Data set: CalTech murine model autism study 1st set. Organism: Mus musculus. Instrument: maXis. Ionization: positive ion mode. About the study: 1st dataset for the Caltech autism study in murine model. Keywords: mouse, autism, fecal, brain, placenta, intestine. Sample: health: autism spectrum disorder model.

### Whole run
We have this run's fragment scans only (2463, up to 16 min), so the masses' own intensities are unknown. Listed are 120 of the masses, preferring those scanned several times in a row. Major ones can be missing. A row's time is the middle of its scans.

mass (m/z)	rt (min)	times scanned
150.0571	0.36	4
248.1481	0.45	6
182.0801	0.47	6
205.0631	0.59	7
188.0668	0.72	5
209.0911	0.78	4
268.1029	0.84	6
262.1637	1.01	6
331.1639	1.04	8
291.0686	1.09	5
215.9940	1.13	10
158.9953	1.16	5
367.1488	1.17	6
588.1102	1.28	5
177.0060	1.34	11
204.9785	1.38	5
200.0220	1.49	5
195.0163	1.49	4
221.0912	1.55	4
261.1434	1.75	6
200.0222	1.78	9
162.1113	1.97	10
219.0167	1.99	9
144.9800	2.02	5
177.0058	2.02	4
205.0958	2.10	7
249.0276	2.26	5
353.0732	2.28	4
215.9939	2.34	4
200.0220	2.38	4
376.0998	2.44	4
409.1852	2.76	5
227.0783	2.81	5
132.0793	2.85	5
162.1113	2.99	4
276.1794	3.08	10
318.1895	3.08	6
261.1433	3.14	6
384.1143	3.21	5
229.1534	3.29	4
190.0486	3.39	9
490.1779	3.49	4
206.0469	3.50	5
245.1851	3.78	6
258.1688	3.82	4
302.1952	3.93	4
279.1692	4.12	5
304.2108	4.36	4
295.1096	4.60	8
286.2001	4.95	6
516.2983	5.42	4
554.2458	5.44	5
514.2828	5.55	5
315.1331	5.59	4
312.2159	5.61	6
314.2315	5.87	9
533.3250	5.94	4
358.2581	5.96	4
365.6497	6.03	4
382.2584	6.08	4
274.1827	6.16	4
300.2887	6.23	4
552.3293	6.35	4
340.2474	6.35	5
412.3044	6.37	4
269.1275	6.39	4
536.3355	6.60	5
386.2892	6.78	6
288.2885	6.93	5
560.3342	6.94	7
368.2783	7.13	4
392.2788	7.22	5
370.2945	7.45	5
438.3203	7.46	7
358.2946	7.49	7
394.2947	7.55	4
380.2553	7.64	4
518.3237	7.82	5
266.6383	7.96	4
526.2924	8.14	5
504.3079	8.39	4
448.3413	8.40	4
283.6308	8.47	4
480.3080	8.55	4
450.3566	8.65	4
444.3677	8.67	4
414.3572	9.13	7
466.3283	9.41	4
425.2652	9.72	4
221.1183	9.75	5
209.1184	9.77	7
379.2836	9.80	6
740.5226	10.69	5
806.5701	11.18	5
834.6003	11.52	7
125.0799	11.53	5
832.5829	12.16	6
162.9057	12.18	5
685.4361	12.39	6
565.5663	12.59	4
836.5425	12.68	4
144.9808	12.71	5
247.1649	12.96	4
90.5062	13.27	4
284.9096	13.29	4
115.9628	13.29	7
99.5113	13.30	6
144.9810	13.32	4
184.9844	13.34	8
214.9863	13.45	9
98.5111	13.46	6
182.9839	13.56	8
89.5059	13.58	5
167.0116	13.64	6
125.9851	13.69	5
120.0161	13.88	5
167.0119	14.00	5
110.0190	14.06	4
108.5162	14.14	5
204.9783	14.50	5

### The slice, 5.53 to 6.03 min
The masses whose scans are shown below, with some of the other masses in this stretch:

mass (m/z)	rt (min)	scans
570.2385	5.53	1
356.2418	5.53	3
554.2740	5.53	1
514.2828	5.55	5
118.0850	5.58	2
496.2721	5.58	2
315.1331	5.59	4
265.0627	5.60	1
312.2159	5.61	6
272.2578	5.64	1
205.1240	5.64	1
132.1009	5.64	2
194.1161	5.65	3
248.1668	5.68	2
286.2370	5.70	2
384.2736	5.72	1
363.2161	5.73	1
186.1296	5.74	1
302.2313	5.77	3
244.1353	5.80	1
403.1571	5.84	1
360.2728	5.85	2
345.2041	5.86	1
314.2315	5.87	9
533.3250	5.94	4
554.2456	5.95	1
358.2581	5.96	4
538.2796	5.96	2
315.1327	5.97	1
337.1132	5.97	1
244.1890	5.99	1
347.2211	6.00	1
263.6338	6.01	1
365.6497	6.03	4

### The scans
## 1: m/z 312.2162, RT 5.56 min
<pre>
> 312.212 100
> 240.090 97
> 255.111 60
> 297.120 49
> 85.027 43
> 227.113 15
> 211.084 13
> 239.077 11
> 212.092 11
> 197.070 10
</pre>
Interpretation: Best ion formula, uncertain: C17H30NO4+. This scan alone may not settle the call. Some main peaks are unassigned, so the spectrum may be mixed.

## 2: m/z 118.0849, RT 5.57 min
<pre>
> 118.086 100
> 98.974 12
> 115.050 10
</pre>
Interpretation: Ion formula C5H12NO2+; adduct and structure open. This scan alone may not settle the call.

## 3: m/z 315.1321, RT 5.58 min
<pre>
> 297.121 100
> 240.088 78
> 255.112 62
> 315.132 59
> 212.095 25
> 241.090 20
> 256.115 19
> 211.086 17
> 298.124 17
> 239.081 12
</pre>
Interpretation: Ion C17H19N2O4+, likely [M+H]+ of C17H18N2O4; structure open. Estimated probability 0.95.
Assigned peaks: 315.132: C17H19N2O4+ precursor | 297.121: C17H17N2O3+ loss of H2O | 255.112: C15H15N2O2+ loss of C2H4O2 | 239.081: C14H11N2O2+ loss of C3H8O2 | 211.086: C13H11N2O+

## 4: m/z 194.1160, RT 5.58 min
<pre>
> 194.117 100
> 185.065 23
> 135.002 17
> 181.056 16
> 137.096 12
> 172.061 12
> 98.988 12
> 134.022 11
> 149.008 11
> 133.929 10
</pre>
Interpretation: Best ion formula, uncertain: C11H16NO2+. This scan alone may not settle the call.

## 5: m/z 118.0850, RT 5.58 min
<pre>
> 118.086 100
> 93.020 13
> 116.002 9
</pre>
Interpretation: Best ion formula, uncertain: C5H12NO2+. This scan alone may not settle the call.

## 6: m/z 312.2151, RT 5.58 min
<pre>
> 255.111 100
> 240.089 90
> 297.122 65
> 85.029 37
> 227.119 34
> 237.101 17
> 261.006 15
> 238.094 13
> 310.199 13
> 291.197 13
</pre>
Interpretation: Small ions: 85.029 C4H5O2+. No formula scored well. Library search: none.

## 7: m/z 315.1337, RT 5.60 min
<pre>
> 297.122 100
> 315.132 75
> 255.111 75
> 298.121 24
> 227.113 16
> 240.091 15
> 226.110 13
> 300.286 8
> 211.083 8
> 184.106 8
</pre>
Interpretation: Ion C17H19N2O4+, likely [M+H]+ of C17H18N2O4; structure open. This scan alone may not settle the call. Estimated probability 0.89.
Assigned peaks: 315.132: C17H19N2O4+ precursor | 297.122: C17H17N2O3+ loss of H2O | 255.111: C15H15N2O2+ loss of C2H4O2

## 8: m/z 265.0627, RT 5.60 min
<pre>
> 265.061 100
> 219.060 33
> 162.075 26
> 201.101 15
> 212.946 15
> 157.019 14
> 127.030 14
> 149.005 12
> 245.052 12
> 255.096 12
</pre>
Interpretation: No formula scored well. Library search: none.

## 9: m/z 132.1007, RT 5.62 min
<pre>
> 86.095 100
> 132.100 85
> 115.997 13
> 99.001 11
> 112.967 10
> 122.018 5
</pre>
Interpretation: Ion C6H14NO2+, likely [M+H]+ of C6H13NO2; structure open. Estimated probability 0.86. Class: Carboxylic acids and derivatives.
Assigned peaks: 132.100: C6H14NO2+ precursor | 86.095: C5H12N+ loss of CH2O2

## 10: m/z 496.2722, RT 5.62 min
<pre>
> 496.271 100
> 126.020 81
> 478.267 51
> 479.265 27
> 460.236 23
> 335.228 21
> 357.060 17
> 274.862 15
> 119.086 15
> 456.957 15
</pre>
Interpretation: Ion formula C26H42NO6S+; adduct and structure open. This scan alone may not settle the call.

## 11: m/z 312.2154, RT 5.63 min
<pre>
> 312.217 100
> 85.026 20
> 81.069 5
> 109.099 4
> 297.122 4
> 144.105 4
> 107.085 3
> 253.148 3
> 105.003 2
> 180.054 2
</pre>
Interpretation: Best ion formula, uncertain: C17H30NO4+. Estimated probability 0.90. Class: Fatty Acyls.
Assigned peaks: 312.217: C17H30NO4+ precursor | 107.085: C8H11+ | 85.026: C4H5O2+ | 81.069: C6H9+

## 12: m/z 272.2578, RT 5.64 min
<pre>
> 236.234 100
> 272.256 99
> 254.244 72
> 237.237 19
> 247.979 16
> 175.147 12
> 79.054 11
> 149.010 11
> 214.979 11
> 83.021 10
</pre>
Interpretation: Ion C16H34NO2+, likely [M+H]+ of C16H33NO2; structure open. Estimated probability 0.80.
Assigned peaks: 272.256: C16H34NO2+ precursor | 254.244: C16H32NO+ loss of H2O | 236.234: C16H30N+ loss of 2 H2O | 79.054: C6H7+

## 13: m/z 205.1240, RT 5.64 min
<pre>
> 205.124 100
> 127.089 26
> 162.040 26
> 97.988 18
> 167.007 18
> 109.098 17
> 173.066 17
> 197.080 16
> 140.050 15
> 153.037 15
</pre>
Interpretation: Best ion formula, uncertain: C10H21O2S+. This scan alone may not settle the call. Some main peaks are unassigned, so the spectrum may be mixed.

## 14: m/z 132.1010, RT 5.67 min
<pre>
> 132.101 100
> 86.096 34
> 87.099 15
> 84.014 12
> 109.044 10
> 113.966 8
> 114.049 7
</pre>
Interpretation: Ion formula C6H14NO2+; adduct and structure open. This scan alone may not settle the call.

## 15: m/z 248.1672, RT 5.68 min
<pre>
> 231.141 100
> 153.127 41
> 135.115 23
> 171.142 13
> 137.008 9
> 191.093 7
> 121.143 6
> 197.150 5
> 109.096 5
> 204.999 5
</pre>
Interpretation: Mass differences fit NH3 to 231.141. Candidate ion formulas, none certain: C12H26NO2S+ 0.69. If right, neutral C12H25NO2S, [M+H]+. Under C12H26NO2S+: fragment formulas: 231.141 C12H23O2S+, 197.150 C12H21O2+, 153.127 C10H17O+, 135.115 C10H15+. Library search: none.

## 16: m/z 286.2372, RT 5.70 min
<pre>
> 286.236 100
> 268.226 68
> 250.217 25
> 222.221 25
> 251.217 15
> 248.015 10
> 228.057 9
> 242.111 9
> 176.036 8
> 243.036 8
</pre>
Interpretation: Ion formula C16H32NO3+; adduct and structure open.

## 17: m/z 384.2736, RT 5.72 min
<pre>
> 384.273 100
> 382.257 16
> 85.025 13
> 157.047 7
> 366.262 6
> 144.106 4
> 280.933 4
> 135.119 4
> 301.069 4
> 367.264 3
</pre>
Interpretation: Best ion formula, uncertain: C21H38NO5+.

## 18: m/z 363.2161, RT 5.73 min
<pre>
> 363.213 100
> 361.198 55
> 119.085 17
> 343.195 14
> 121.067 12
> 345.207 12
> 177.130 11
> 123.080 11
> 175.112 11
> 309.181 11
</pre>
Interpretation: Ion formula C21H31O5+; adduct and structure open. This scan alone may not settle the call.

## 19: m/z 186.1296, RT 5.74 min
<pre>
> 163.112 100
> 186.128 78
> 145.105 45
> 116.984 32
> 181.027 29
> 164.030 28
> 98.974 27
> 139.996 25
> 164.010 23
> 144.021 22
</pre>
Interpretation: No formula scored well. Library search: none.

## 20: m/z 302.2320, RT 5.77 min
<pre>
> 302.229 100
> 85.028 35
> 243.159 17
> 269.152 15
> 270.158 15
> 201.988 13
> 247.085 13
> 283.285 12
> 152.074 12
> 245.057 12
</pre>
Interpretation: Best ion formula, uncertain: C16H32NO4+. This scan alone may not settle the call.

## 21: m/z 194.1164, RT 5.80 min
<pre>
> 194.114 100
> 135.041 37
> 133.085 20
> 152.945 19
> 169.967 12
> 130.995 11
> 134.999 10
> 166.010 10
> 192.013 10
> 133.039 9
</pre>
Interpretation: Best ion formula, uncertain: C11H16NO2+. This scan alone may not settle the call.

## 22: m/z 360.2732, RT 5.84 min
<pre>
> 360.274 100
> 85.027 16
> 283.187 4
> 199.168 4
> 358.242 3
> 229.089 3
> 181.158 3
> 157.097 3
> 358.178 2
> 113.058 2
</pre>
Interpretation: acylcarnitine; CAR 12:0;O; C19H37NO5; [M+H]+.
Assigned peaks: 360.274: C19H38NO5+ precursor | 283.187: C16H27O4+ | 199.168: C12H23O2+ | 181.158: C12H21O+ | 113.058: C6H9O2+ | 85.027: C4H5O2+

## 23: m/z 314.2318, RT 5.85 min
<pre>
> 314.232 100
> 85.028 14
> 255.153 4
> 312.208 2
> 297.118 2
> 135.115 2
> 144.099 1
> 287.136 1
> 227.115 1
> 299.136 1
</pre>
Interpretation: Ion formula C17H32NO4+; adduct and structure open. Estimated probability 0.99. Class: Fatty Acyls.
Assigned peaks: 314.232: C17H32NO4+ precursor | 144.099: C7H14NO2+ | 135.115: C10H15+ | 85.028: C4H5O2+

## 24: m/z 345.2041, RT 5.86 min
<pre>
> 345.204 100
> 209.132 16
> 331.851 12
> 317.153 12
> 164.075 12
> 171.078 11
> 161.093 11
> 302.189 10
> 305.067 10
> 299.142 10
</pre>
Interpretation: Best ion formula, uncertain: C21H29O4+.

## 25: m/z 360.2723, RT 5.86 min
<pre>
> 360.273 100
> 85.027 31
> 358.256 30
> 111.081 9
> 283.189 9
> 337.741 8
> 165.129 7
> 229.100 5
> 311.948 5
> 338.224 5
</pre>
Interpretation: Lipid: CAR 12:0;O (C19H37NO5, [M+H]+).
Assigned peaks: 360.273: C19H38NO5+ precursor | 283.189: C16H27O4+ | 85.027: C4H5O2+

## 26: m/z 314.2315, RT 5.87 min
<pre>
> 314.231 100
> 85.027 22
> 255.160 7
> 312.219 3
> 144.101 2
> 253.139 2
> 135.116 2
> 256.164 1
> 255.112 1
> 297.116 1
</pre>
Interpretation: acylcarnitine; CAR 10:1; C17H31NO4; [M+H]+.
Assigned peaks: 314.231: C17H32NO4+ precursor | 144.101: C7H14NO2+ | 135.116: C10H15+ | 85.027: C4H5O2+

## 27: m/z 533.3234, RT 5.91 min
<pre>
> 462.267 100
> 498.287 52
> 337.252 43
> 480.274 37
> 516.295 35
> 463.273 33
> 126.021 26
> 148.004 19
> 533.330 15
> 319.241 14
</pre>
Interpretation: Formula C26H45NO7S, ion [M+NH4]+. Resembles Taurocholic acid (CC(CCC(=O)NCCS(=O)(=O)O)C1CCC2C3C(O)CC4CC(O)CCC4(C)C3CC(O)C12C) but not peak for peak; possibly an isomer. Belongs to Lipids and lipid-like molecules > Steroids and steroid derivatives.
Assigned peaks: 516.295: C26H46NO7S+ loss of NH3 | 498.287: C26H44NO6S+ loss of H2O + NH3 | 480.274: C26H42NO5S+ loss of 2 H2O + NH3 | 462.267: C26H40NO4S+ | 126.021: C2H8NO3S+

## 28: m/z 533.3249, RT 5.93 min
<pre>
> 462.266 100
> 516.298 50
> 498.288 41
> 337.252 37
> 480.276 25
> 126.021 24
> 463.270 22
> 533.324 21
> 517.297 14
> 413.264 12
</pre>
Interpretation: Level 3: C26H45NO7S | [M+NH4]+ | Taurocholic acid or isomer | CC(CCC(=O)NCCS(=O)(=O)O)C1CCC2C3C(O)CC4CC(O)CCC4(C)C3CC(O)C12C. (Steroids and steroid derivatives).
Assigned peaks: 533.324: C26H49N2O7S+ precursor | 516.298: C26H46NO7S+ loss of NH3 | 498.288: C26H44NO6S+ loss of H2O + NH3 | 480.276: C26H42NO5S+ loss of 2 H2O + NH3 | 462.266: C26H40NO4S+ | 126.021: C2H8NO3S+

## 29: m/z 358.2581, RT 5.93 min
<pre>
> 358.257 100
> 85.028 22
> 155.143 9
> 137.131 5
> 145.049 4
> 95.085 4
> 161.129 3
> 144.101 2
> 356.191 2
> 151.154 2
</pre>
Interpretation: Level 3: CAR 12:1;O | C19H35NO5 | [M+H]+. Only the carbons, unsaturation and extra oxygens of the chain are known.
Assigned peaks: 358.257: C19H36NO5+ precursor | 155.143: C10H19O+ | 145.049: C6H9O4+ | 144.101: C7H14NO2+ | 137.131: C10H17+ | 95.085: C7H11+ | 85.028: C4H5O2+

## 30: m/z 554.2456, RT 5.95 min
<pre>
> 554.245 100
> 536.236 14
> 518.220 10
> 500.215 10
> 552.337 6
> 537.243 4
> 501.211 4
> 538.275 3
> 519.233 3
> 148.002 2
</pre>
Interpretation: Mass differences fit H2O to 536.236, 2 H2O to 518.220, 3 H2O to 500.215. Candidate ion formulas, none certain: C27H37N3NaO8+ 0.28. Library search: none.

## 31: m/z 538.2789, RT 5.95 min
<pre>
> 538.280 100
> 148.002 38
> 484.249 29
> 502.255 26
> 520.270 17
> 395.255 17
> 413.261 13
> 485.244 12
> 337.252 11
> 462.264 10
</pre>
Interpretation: Comes out with scan 27, and together they fit one molecule, C26H45NO7S, as [M+NH4]+ there and [M+Na]+ here. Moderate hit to Taurocholic acid, OC1CC2CC(O)CCC2(C)C2CC(O)C3(C)C(C(C)CCC(=O)NCCS(=O)(=O)O)CCC3C12; C26H45NO7S as [M+Na]+. The formula is firmer than the structure. Ambiguous: (((3a,7a,14a)-3,7,14-trihydroxy-24-oxocholan-24-yl)amino)ethanesulfonic acid (CC(CCC(=O)NCCS(=O)(=O)O)C1CCC2(O)C3C(O)CC4CC(O)CCC4(C)C3CCC12C) fits too. Compound class: Lipids and lipid-like molecules / Steroids and steroid derivatives.
Assigned peaks: 538.280: C26H45NNaO7S+ precursor | 520.270: C26H43NNaO6S+ loss of H2O | 413.261: C24H38NaO4+

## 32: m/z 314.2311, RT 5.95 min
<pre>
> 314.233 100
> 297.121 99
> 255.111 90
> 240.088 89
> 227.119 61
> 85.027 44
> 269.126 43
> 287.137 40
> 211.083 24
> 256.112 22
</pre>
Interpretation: Best ion formula, uncertain: C17H32NO4+. This scan alone may not settle the call. Some main peaks are unassigned, so the spectrum may be mixed.

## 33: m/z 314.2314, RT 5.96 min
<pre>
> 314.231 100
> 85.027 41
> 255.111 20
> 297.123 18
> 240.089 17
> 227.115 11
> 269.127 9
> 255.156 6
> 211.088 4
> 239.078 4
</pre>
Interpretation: [M+H]+ of CAR 10:1, C17H31NO4 (rule-based lipid annotation).
Assigned peaks: 314.231: C17H32NO4+ precursor | 255.156: C14H23O4+ loss of C3H9N | 85.027: C4H5O2+

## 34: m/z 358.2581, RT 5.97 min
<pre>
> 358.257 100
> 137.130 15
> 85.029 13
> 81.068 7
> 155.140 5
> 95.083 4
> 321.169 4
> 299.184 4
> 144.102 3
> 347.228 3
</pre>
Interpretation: Fragments are those of a acylcarnitine. Mass fits CAR 12:1;O, C19H35NO5, as [M+H]+.
Assigned peaks: 358.257: C19H36NO5+ precursor | 299.184: C16H27O5+ loss of C3H9N | 155.140: C10H19O+ | 144.102: C7H14NO2+ | 137.130: C10H17+ | 85.029: C4H5O2+ | 81.068: C6H9+

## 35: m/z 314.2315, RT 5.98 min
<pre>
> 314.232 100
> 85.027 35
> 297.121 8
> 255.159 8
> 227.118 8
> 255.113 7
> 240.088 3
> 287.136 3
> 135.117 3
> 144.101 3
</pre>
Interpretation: Level 3: CAR 10:1 | C17H31NO4 | [M+H]+. Double-bond position and branching are not determined.
Assigned peaks: 314.232: C17H32NO4+ precursor | 255.159: C14H23O4+ loss of C3H9N | 144.101: C7H14NO2+ | 135.117: C10H15+ | 85.027: C4H5O2+

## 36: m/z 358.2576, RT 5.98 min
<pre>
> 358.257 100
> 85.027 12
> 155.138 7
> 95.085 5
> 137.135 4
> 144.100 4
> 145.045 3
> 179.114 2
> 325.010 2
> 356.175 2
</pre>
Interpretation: CAR 12:1;O, C19H35NO5, [M+H]+; acylcarnitine by its class-specific fragments.
Assigned peaks: 358.257: C19H36NO5+ precursor | 144.100: C7H14NO2+ | 95.085: C7H11+ | 85.027: C4H5O2+

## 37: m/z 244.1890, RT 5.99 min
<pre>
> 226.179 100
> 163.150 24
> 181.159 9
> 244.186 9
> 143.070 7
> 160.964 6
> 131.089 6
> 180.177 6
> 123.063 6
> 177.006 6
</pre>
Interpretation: Ion C13H26NO3+, likely [M+H]+ of C13H25NO3; structure open. Estimated probability 0.98.
Structure candidates for C13H25NO3 [M+H]+, most likely first: N-Undecanoylglycine, CCCCCCCCCCC(=O)NCC(=O)O, p=0.32 | not listed, p=0.68
Assigned peaks: 244.186: C13H26NO3+ precursor | 226.179: C13H24NO2+ loss of H2O | 181.159: C12H21O+ loss of CH5NO2 | 143.070: C7H11O3+

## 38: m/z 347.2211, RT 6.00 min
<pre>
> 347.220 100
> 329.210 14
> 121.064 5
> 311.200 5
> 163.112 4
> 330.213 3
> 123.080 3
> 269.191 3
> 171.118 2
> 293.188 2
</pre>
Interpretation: Tentative: Corticosterone (C21H30O4, [M+H]+), C1CC2C(C(O)CC3(C)C(C(=O)CO)CCC23)C2(C)CCC(=O)C=C12, or a close isomer. (Steroids and steroid derivatives).
Assigned peaks: 347.220: C21H31O4+ precursor | 329.210: C21H29O3+ loss of H2O | 311.200: C21H27O2+ loss of 2 H2O | 293.188: C21H25O+ loss of 3 H2O | 163.112: C11H15O+ | 123.080: C8H11O+ | 121.064: C8H9O+

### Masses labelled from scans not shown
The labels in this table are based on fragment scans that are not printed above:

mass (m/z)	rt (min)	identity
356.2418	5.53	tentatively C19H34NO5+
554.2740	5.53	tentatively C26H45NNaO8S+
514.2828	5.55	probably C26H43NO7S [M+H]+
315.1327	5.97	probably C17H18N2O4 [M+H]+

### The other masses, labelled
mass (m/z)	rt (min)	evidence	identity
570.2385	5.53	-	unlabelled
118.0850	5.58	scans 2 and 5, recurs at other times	probably C5H12NO2+ (perhaps background, or a peak's tail)
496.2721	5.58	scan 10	probably C26H42NO6S+
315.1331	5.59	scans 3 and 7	probably C17H18N2O4 [M+H]+
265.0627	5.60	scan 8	unlabelled
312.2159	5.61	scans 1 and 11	tentatively C17H30NO4+ (the spectrum may be mixed)
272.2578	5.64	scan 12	probably C16H33NO2 [M+H]+
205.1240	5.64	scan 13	tentatively C10H21O2S+ (the spectrum may be mixed)
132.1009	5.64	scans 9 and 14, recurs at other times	probably C6H13NO2 [M+H]+ (perhaps background, or a peak's tail)
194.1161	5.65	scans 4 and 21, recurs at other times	tentatively C11H16NO2+ (perhaps background, or a peak's tail)
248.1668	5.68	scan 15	unlabelled
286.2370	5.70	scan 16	probably C16H32NO3+
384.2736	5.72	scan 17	tentatively C21H38NO5+
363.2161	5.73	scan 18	probably C21H31O5+
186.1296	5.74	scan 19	unlabelled
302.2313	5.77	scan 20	tentatively C16H32NO4+
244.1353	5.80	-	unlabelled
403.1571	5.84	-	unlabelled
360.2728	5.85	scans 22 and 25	CAR 12:0;O, C19H37NO5 [M+H]+
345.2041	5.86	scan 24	tentatively C21H29O4+
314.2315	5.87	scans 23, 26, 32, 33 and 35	CAR 10:1, C17H31NO4 [M+H]+
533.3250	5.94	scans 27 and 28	tentatively Taurocholic acid or an isomer, C26H45NO7S [M+NH4]+
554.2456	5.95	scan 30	unlabelled
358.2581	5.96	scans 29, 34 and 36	CAR 12:1;O, C19H35NO5 [M+H]+
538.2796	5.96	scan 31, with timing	probably [M+Na]+ of the molecule that gives 533.3250 (tentatively Taurocholic acid or an isomer)
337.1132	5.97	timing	probably [M+Na]+ of the molecule that gives 315.1327 (C17H18N2O4)
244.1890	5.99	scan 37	probably C13H25NO3 [M+H]+
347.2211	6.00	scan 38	tentatively Corticosterone or an isomer, C21H30O4 [M+H]+
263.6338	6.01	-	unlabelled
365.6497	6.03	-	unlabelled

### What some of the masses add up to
- At 5.94 min, 2 masses probably come from one molecule, tentatively Taurocholic acid or an isomer (C26H45NO7S): 533.3250 [M+NH4]+ and 538.2796 [M+Na]+.
- At 5.97 min, 2 masses probably come from one molecule, C17H18N2O4: 315.1327 [M+H]+ and 337.1132 [M+Na]+.